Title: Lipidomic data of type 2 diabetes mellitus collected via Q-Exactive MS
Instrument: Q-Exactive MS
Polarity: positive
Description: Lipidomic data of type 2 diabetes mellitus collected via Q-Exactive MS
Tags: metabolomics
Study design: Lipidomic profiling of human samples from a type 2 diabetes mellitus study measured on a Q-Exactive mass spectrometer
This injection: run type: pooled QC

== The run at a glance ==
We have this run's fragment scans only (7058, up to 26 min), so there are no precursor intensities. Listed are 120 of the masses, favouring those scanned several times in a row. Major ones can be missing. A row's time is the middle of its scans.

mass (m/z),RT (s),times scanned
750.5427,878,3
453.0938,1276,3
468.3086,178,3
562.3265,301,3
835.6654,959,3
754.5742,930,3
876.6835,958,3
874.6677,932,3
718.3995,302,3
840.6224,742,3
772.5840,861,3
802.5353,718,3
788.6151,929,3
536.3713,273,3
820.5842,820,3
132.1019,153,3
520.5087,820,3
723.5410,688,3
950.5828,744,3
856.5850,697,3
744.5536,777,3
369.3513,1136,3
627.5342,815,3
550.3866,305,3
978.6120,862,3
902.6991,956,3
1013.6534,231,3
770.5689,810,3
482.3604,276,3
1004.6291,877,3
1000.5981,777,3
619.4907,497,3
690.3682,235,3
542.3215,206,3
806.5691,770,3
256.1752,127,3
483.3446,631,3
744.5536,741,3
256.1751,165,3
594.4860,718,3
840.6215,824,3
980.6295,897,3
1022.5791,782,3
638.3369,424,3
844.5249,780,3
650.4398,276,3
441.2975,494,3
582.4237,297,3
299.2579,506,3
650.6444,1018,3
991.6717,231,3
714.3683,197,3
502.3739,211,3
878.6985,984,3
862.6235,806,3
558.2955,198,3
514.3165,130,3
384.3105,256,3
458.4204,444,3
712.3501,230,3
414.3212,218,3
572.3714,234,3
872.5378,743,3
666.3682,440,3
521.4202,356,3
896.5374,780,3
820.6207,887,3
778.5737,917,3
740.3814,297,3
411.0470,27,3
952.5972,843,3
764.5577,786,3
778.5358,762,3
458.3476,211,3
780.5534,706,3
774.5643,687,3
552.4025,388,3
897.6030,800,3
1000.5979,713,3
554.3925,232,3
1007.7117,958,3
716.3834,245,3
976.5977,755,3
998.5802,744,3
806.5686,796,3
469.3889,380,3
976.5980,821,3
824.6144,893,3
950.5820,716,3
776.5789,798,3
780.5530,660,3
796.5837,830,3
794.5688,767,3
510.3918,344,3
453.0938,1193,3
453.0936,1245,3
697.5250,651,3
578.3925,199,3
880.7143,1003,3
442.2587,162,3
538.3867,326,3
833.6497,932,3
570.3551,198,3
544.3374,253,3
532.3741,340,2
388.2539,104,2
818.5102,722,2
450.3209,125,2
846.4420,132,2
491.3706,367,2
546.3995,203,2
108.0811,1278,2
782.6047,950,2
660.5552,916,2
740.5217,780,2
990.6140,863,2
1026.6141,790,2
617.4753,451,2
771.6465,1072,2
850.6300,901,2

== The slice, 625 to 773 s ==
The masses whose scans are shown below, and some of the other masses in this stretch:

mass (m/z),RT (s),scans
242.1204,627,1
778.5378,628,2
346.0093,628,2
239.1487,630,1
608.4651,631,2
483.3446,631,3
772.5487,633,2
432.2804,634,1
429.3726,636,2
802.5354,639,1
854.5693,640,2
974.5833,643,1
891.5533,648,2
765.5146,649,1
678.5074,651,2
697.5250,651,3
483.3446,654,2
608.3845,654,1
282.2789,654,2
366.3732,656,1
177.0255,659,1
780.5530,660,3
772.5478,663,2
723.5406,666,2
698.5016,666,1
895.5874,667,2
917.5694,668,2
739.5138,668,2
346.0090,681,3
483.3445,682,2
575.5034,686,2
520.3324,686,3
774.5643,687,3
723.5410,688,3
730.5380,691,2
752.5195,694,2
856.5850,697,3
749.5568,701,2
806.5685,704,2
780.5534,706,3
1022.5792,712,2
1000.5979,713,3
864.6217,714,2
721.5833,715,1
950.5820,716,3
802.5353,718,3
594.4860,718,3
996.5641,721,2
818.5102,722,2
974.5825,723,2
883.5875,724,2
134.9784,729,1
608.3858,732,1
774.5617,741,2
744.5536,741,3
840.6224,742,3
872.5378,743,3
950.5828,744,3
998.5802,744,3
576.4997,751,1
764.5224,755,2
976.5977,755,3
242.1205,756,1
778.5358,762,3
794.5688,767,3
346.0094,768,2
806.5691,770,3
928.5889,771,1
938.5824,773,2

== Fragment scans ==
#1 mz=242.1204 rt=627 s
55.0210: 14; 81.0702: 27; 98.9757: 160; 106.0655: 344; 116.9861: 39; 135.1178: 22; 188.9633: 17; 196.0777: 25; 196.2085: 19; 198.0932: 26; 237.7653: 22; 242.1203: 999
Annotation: Small ions: 106.0655 C7H8N+, 81.0702 C6H9+.

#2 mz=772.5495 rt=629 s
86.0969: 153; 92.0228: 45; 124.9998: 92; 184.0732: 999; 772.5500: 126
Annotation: Probably PC 34:3;O, C42H78NO9P, as [M+H]+.
Peak formulas, by exact mass: 86.0969: C5H12N+; 124.9998: C2H6O4P+; 184.0732: C5H15NO4P+; 772.5500: C42H79NO9P+ (precursor)

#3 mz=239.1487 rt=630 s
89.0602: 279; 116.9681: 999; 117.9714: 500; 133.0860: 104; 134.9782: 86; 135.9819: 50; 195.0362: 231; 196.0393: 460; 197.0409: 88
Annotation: Small ions: 133.0860 C6H13O3+, 89.0602 C4H9O2+. Often a marker: 89.0602 (polyethylene glycol unit); isomers are possible.

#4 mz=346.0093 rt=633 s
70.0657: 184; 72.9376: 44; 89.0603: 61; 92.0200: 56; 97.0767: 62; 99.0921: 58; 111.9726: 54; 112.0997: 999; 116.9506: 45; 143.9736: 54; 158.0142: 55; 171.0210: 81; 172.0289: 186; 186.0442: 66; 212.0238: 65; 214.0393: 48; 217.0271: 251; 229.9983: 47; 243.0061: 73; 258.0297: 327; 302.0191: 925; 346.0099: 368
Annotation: Small ions: 99.0921 C5H11N2+, 97.0767 C5H9N2+, 89.0603 C4H9O2+, 70.0657 C4H8N+. Often a marker: 70.0657 (proline immonium); isomers are possible.

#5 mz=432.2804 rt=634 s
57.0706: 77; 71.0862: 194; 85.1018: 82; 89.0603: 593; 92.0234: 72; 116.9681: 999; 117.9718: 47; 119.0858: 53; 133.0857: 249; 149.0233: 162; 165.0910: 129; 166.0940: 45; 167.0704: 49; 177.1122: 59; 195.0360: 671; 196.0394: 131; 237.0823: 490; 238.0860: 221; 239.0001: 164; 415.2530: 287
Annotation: Best ion formula, uncertain: C18H42NO10+.

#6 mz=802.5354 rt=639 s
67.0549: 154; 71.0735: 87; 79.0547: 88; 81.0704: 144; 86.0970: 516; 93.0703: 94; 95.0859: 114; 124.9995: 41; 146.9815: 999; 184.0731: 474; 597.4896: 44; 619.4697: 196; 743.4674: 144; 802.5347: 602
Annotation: Ion formula C44H78NNaO8P+; adduct and structure open.
Peak formulas, by exact mass: 67.0549: C5H7+; 79.0547: C6H7+; 81.0704: C6H9+; 86.0970: C5H12N+; 93.0703: C7H9+; 95.0859: C7H11+; 146.9815: C2H5NaO4P+; 597.4896: C39H65O4+; 802.5347: C44H78NNaO8P+ (precursor)

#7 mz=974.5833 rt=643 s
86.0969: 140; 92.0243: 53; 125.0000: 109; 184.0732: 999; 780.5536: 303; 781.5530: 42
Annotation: Small ions: 92.0243 C4H2N3+, 86.0969 C5H12N+.

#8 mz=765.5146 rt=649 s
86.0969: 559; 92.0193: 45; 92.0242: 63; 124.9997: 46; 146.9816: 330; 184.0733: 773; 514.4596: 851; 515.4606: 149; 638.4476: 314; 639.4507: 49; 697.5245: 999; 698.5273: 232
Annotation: Small ions: 92.0242 C4H2N3+, 86.0969 C5H12N+.

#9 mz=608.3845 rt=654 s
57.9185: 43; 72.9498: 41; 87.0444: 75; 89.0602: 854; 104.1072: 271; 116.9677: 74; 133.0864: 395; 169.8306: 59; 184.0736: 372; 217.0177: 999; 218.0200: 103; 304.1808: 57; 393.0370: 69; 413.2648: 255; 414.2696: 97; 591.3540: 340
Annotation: Small ions: 133.0864 C6H13O3+, 104.1072 C5H14NO+, 89.0602 C4H9O2+, 87.0444 C4H7O2+. Often a marker: 133.0864 (polyethylene glycol unit), 104.1072 (choline), 89.0602 (polyethylene glycol unit); isomers are possible.

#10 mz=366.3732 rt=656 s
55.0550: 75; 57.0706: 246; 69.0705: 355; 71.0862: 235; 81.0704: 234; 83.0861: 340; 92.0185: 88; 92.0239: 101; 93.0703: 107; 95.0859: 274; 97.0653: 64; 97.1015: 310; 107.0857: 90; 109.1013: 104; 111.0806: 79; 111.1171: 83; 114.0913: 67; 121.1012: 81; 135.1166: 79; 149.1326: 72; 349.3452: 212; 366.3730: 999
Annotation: Likely formula C24H47NO ([M+H]+, ion C24H48NO+).
Peak formulas, by exact mass: 55.0550: C4H7+; 57.0706: C4H9+; 69.0705: C5H9+; 71.0862: C5H11+; 81.0704: C6H9+; 83.0861: C6H11+; 93.0703: C7H9+; 95.0859: C7H11+; 97.0653: C6H9O+; 97.1015: C7H13+; 107.0857: C8H11+; 109.1013: C8H13+; 111.0806: C7H11O+; 111.1171: C8H15+; 114.0913: C6H12NO+; 121.1012: C9H13+; 135.1166: C10H15+; 149.1326: C11H17+; 366.3730: C24H48NO+ (precursor)

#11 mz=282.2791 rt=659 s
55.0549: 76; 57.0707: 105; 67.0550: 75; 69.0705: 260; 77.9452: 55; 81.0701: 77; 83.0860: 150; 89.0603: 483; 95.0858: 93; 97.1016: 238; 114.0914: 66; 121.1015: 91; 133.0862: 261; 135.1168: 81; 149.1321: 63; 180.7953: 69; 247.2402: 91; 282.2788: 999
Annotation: Ion formula C18H36NO+; adduct and structure open.
Peak formulas, by exact mass: 55.0549: C4H7+; 57.0707: C4H9+; 67.0550: C5H7+; 69.0705: C5H9+; 81.0701: C6H9+; 83.0860: C6H11+; 95.0858: C7H11+; 97.1016: C7H13+; 114.0914: C6H12NO+; 121.1015: C9H13+; 135.1168: C10H15+; 149.1321: C11H17+; 282.2788: C18H36NO+ (precursor)

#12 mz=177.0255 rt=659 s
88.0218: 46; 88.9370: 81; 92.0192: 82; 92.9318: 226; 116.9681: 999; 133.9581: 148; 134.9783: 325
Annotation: Reads as inorganic or metal-containing ion.

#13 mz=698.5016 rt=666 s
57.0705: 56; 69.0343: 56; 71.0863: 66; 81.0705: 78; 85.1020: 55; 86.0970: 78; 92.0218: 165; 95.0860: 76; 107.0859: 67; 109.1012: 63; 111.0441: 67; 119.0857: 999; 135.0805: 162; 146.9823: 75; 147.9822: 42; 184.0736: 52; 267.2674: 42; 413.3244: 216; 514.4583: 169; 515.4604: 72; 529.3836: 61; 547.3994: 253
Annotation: Best ion formula, uncertain: C42H68NO7+.
Peak formulas, by exact mass: 57.0705: C4H9+; 69.0343: C4H5O+; 71.0863: C5H11+; 81.0705: C6H9+; 85.1020: C6H13+; 95.0860: C7H11+; 107.0859: C8H11+; 109.1012: C8H13+; 111.0441: C6H7O2+; 119.0857: C9H11+; 135.0805: C9H11O+; 547.3994: C33H55O6+
Ranked candidates for C42H64O7 [M+NH4]+: CCCCCCCCCCCCCCCCCC(=O)OCC(O)C1OC(c2ccc(C)c(C)c2)OC2COC(c3ccc(C)c(C)c3)OC21 32%; not listed 68%

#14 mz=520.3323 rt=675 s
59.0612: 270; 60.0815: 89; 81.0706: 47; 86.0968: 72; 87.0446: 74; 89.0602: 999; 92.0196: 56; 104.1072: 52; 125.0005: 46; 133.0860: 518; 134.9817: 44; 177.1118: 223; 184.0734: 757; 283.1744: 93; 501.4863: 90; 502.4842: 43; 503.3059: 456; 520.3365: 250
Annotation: Small ions: 133.0860 C6H13O3+, 104.1072 C5H14NO+, 89.0602 C4H9O2+, 87.0446 C4H7O2+, 86.0968 C5H12N+, 60.0815 C3H10N+. Often a marker: 133.0860 (polyethylene glycol unit), 89.0602 (polyethylene glycol unit); isomers are possible.

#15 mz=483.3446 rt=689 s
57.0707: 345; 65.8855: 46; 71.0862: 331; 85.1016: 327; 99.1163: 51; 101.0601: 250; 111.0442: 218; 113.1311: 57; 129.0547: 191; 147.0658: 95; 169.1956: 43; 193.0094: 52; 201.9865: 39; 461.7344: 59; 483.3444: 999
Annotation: Likely formula C29H48O4 ([M+Na]+, ion C29H48NaO4+). Likely class: Benzene and substituted derivatives. Another ion of the same compound would help confirm this.
Peak formulas, by exact mass: 57.0707: C4H9+; 71.0862: C5H11+; 85.1016: C6H13+; 99.1163: C7H15+; 101.0601: C5H9O2+; 111.0442: C6H7O2+; 129.0547: C6H9O3+; 147.0658: C6H11O4+; 169.1956: C12H25+; 483.3444: C29H48NaO4+ (precursor)

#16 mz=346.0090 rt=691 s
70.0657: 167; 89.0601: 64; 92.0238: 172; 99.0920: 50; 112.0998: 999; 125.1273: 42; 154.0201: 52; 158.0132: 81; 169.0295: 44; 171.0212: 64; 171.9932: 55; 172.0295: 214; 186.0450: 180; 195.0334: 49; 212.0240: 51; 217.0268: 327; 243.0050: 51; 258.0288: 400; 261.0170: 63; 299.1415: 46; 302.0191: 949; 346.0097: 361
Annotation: Neutral losses: CO2 to 302.0191. Small ions: 89.0601 C4H9O2+, 70.0657 C4H8N+. Often a marker: 70.0657 (proline immonium); isomers are possible.

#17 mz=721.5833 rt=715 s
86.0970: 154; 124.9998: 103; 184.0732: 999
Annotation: Candidate ion formulas, none certain: C39H82N2O7P+, score 0.08. Small ions: 86.0970 C5H12N+.

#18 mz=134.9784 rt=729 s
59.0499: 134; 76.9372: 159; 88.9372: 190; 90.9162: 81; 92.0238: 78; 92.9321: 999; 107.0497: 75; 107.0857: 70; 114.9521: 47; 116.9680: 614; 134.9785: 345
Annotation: Reads as inorganic or metal-containing ion.

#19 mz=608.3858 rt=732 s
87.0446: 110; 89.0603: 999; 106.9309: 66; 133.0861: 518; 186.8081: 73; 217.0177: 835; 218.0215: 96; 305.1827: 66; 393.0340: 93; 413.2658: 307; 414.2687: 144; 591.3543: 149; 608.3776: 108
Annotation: [M+NH4]+ of C26H54O14; probably HO-PEG13-OH, OCCOCCOCCOCCOCCOCCOCCOCCOCCOCCOCCOCCOCCO or a near isomer. Likely class: Organooxygen compounds.
Peak formulas, by exact mass: 87.0446: C4H7O2+; 89.0603: C4H9O2+; 133.0861: C6H13O3+
Ranked candidates for C26H54O14 [M+NH4]+: HO-PEG13-OH, OCCOCCOCCOCCOCCOCCOCCOCCOCCOCCOCCOCCOCCO 36%; not listed 64%

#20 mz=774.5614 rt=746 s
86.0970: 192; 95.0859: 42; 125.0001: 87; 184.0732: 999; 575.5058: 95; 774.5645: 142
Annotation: Likely formula C42H80NO9P ([M+H]+, ion C42H81NO9P+).
Peak formulas, by exact mass: 86.0970: C5H12N+; 95.0859: C7H11+; 125.0001: C2H6O4P+; 184.0732: C5H15NO4P+; 575.5058: C37H67O4+; 774.5645: C42H81NO9P+ (precursor)

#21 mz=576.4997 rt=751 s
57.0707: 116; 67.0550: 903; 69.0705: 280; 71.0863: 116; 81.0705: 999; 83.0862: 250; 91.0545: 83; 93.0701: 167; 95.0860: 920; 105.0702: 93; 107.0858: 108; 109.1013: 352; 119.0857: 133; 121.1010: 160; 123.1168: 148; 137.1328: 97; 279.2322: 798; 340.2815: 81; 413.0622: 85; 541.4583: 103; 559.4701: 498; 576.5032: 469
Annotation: Likely formula C36H62O4 ([M+NH4]+, ion C36H66NO4+).
Peak formulas, by exact mass: 57.0707: C4H9+; 67.0550: C5H7+; 69.0705: C5H9+; 71.0863: C5H11+; 81.0705: C6H9+; 83.0862: C6H11+; 91.0545: C7H7+; 93.0701: C7H9+; 95.0860: C7H11+; 105.0702: C8H9+; 107.0858: C8H11+; 109.1013: C8H13+; 119.0857: C9H11+; 121.1010: C9H13+; 123.1168: C9H15+; 137.1328: C10H17+; 279.2322: C18H31O2+; 576.5032: C36H66NO4+ (precursor)
Ranked candidates for C36H62O4 [M+NH4]+: CCCCCC=CCC=CCCCCCCCC(=O)OC(C=CC=CCCCCCCCC(=O)O)CCCCC 7%; CCCCCC=CCC=CCCCCCCCC(=O)OC(CCCCCCC=CCC=CCCCCC)C(=O)O 6%; not listed 87%

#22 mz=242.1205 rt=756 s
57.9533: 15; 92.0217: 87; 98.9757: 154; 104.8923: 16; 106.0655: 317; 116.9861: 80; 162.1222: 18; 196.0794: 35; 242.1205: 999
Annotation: Neutral losses: C2H6O to 196.0794. Small ions: 106.0655 C7H8N+.

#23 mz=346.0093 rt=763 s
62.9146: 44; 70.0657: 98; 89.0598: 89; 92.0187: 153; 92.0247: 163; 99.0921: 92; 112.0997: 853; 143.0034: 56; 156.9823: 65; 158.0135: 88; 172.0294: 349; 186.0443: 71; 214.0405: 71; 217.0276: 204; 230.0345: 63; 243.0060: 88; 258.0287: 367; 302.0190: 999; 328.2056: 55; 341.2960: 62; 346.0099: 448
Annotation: Small ions: 99.0921 C5H11N2+, 92.0247 C4H2N3+, 89.0598 C4H9O2+, 70.0657 C4H8N+.

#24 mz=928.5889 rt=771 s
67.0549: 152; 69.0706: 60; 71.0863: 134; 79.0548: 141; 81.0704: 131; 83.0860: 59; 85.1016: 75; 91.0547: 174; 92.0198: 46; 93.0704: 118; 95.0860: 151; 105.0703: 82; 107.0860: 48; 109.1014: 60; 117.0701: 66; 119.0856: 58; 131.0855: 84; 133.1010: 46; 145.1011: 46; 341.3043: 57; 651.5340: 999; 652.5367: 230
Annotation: Best ion formula, uncertain: C49H87NO13P+.
Peak formulas, by exact mass: 67.0549: C5H7+; 69.0706: C5H9+; 71.0863: C5H11+; 79.0548: C6H7+; 81.0704: C6H9+; 83.0860: C6H11+; 85.1016: C6H13+; 91.0547: C7H7+; 93.0704: C7H9+; 95.0860: C7H11+; 105.0703: C8H9+; 107.0860: C8H11+; 109.1014: C8H13+; 117.0701: C9H9+; 119.0856: C9H11+; 131.0855: C10H11+; 133.1010: C10H13+; 145.1011: C11H13+; 651.5340: C36H76O7P+

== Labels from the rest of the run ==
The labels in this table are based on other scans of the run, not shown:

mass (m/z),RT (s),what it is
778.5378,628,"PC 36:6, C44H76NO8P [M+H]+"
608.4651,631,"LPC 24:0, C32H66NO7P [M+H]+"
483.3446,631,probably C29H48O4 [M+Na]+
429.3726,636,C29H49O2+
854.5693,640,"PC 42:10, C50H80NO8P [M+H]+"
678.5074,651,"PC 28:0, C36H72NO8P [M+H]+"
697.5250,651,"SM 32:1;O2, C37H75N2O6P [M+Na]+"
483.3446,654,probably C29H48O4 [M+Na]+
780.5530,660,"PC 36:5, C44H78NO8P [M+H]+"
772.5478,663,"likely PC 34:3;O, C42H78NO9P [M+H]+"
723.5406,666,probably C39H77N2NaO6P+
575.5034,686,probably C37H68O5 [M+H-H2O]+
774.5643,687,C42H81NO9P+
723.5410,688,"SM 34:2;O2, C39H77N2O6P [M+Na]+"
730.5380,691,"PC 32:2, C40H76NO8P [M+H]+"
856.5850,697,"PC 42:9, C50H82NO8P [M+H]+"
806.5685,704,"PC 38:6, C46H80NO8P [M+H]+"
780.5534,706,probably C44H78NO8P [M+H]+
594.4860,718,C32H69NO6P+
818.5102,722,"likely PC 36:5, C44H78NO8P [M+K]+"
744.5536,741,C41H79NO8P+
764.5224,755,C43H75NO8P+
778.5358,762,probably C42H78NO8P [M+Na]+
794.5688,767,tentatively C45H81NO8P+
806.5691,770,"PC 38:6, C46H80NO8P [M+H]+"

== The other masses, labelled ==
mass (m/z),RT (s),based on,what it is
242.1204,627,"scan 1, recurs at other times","unassigned (perhaps background, or a peak's tail)"
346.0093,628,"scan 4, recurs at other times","unassigned (perhaps background, or a peak's tail)"
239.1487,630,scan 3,unassigned
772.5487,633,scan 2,"likely PC 34:3;O, C42H78NO9P [M+H]+"
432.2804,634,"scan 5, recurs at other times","tentatively C18H42NO10+ (perhaps background, or a peak's tail)"
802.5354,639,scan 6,C44H78NNaO8P+
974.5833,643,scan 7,unassigned
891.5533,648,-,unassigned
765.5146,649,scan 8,unassigned
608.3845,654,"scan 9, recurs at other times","unassigned (perhaps background, or a peak's tail)"
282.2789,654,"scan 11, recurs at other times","C18H36NO+ (perhaps background, or a peak's tail)"
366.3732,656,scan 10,probably C24H47NO [M+H]+
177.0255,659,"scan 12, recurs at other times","probably an inorganic or metal-containing ion (perhaps background, or a peak's tail)"
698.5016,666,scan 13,tentatively C42H68NO7+
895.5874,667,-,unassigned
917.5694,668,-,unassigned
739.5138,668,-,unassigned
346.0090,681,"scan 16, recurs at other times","unassigned (perhaps background, or a peak's tail)"
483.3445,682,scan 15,probably C29H48O4 [M+Na]+
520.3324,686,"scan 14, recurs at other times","unassigned (perhaps background, or a peak's tail)"
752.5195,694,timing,probably [M+Na]+ of the molecule that gives 730.5380 (PC 32:2)
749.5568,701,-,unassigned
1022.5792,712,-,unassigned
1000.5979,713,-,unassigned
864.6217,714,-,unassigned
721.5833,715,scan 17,unassigned
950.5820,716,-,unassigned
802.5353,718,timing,probably [M+Na]+ of the molecule that gives 818.5102 (likely PC 36:5)
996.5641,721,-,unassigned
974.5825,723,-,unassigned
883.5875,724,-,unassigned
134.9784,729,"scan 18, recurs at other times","probably an inorganic or metal-containing ion (perhaps background, or a peak's tail)"
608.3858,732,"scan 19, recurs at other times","likely HO-PEG13-OH or an isomer, C26H54O14 [M+NH4]+, usually a lab contaminant (perhaps background, or a peak's tail)"
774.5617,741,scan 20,probably C42H80NO9P [M+H]+
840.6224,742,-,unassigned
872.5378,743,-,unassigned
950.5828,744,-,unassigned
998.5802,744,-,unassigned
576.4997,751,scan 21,probably C36H62O4 [M+NH4]+
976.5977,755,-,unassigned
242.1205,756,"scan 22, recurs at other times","unassigned (perhaps background, or a peak's tail)"
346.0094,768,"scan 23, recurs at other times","unassigned (perhaps background, or a peak's tail)"
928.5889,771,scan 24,tentatively C49H87NO13P+
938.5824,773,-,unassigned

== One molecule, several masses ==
- At 691 s, 2 masses probably come from one molecule, PC 32:2 (C40H76NO8P): 730.5380 [M+H]+ and 752.5195 [M+Na]+.
- At 722 s, 2 masses probably come from one molecule, likely PC 36:5 (C44H78NO8P): 818.5102 [M+K]+ and 802.5353 [M+Na]+.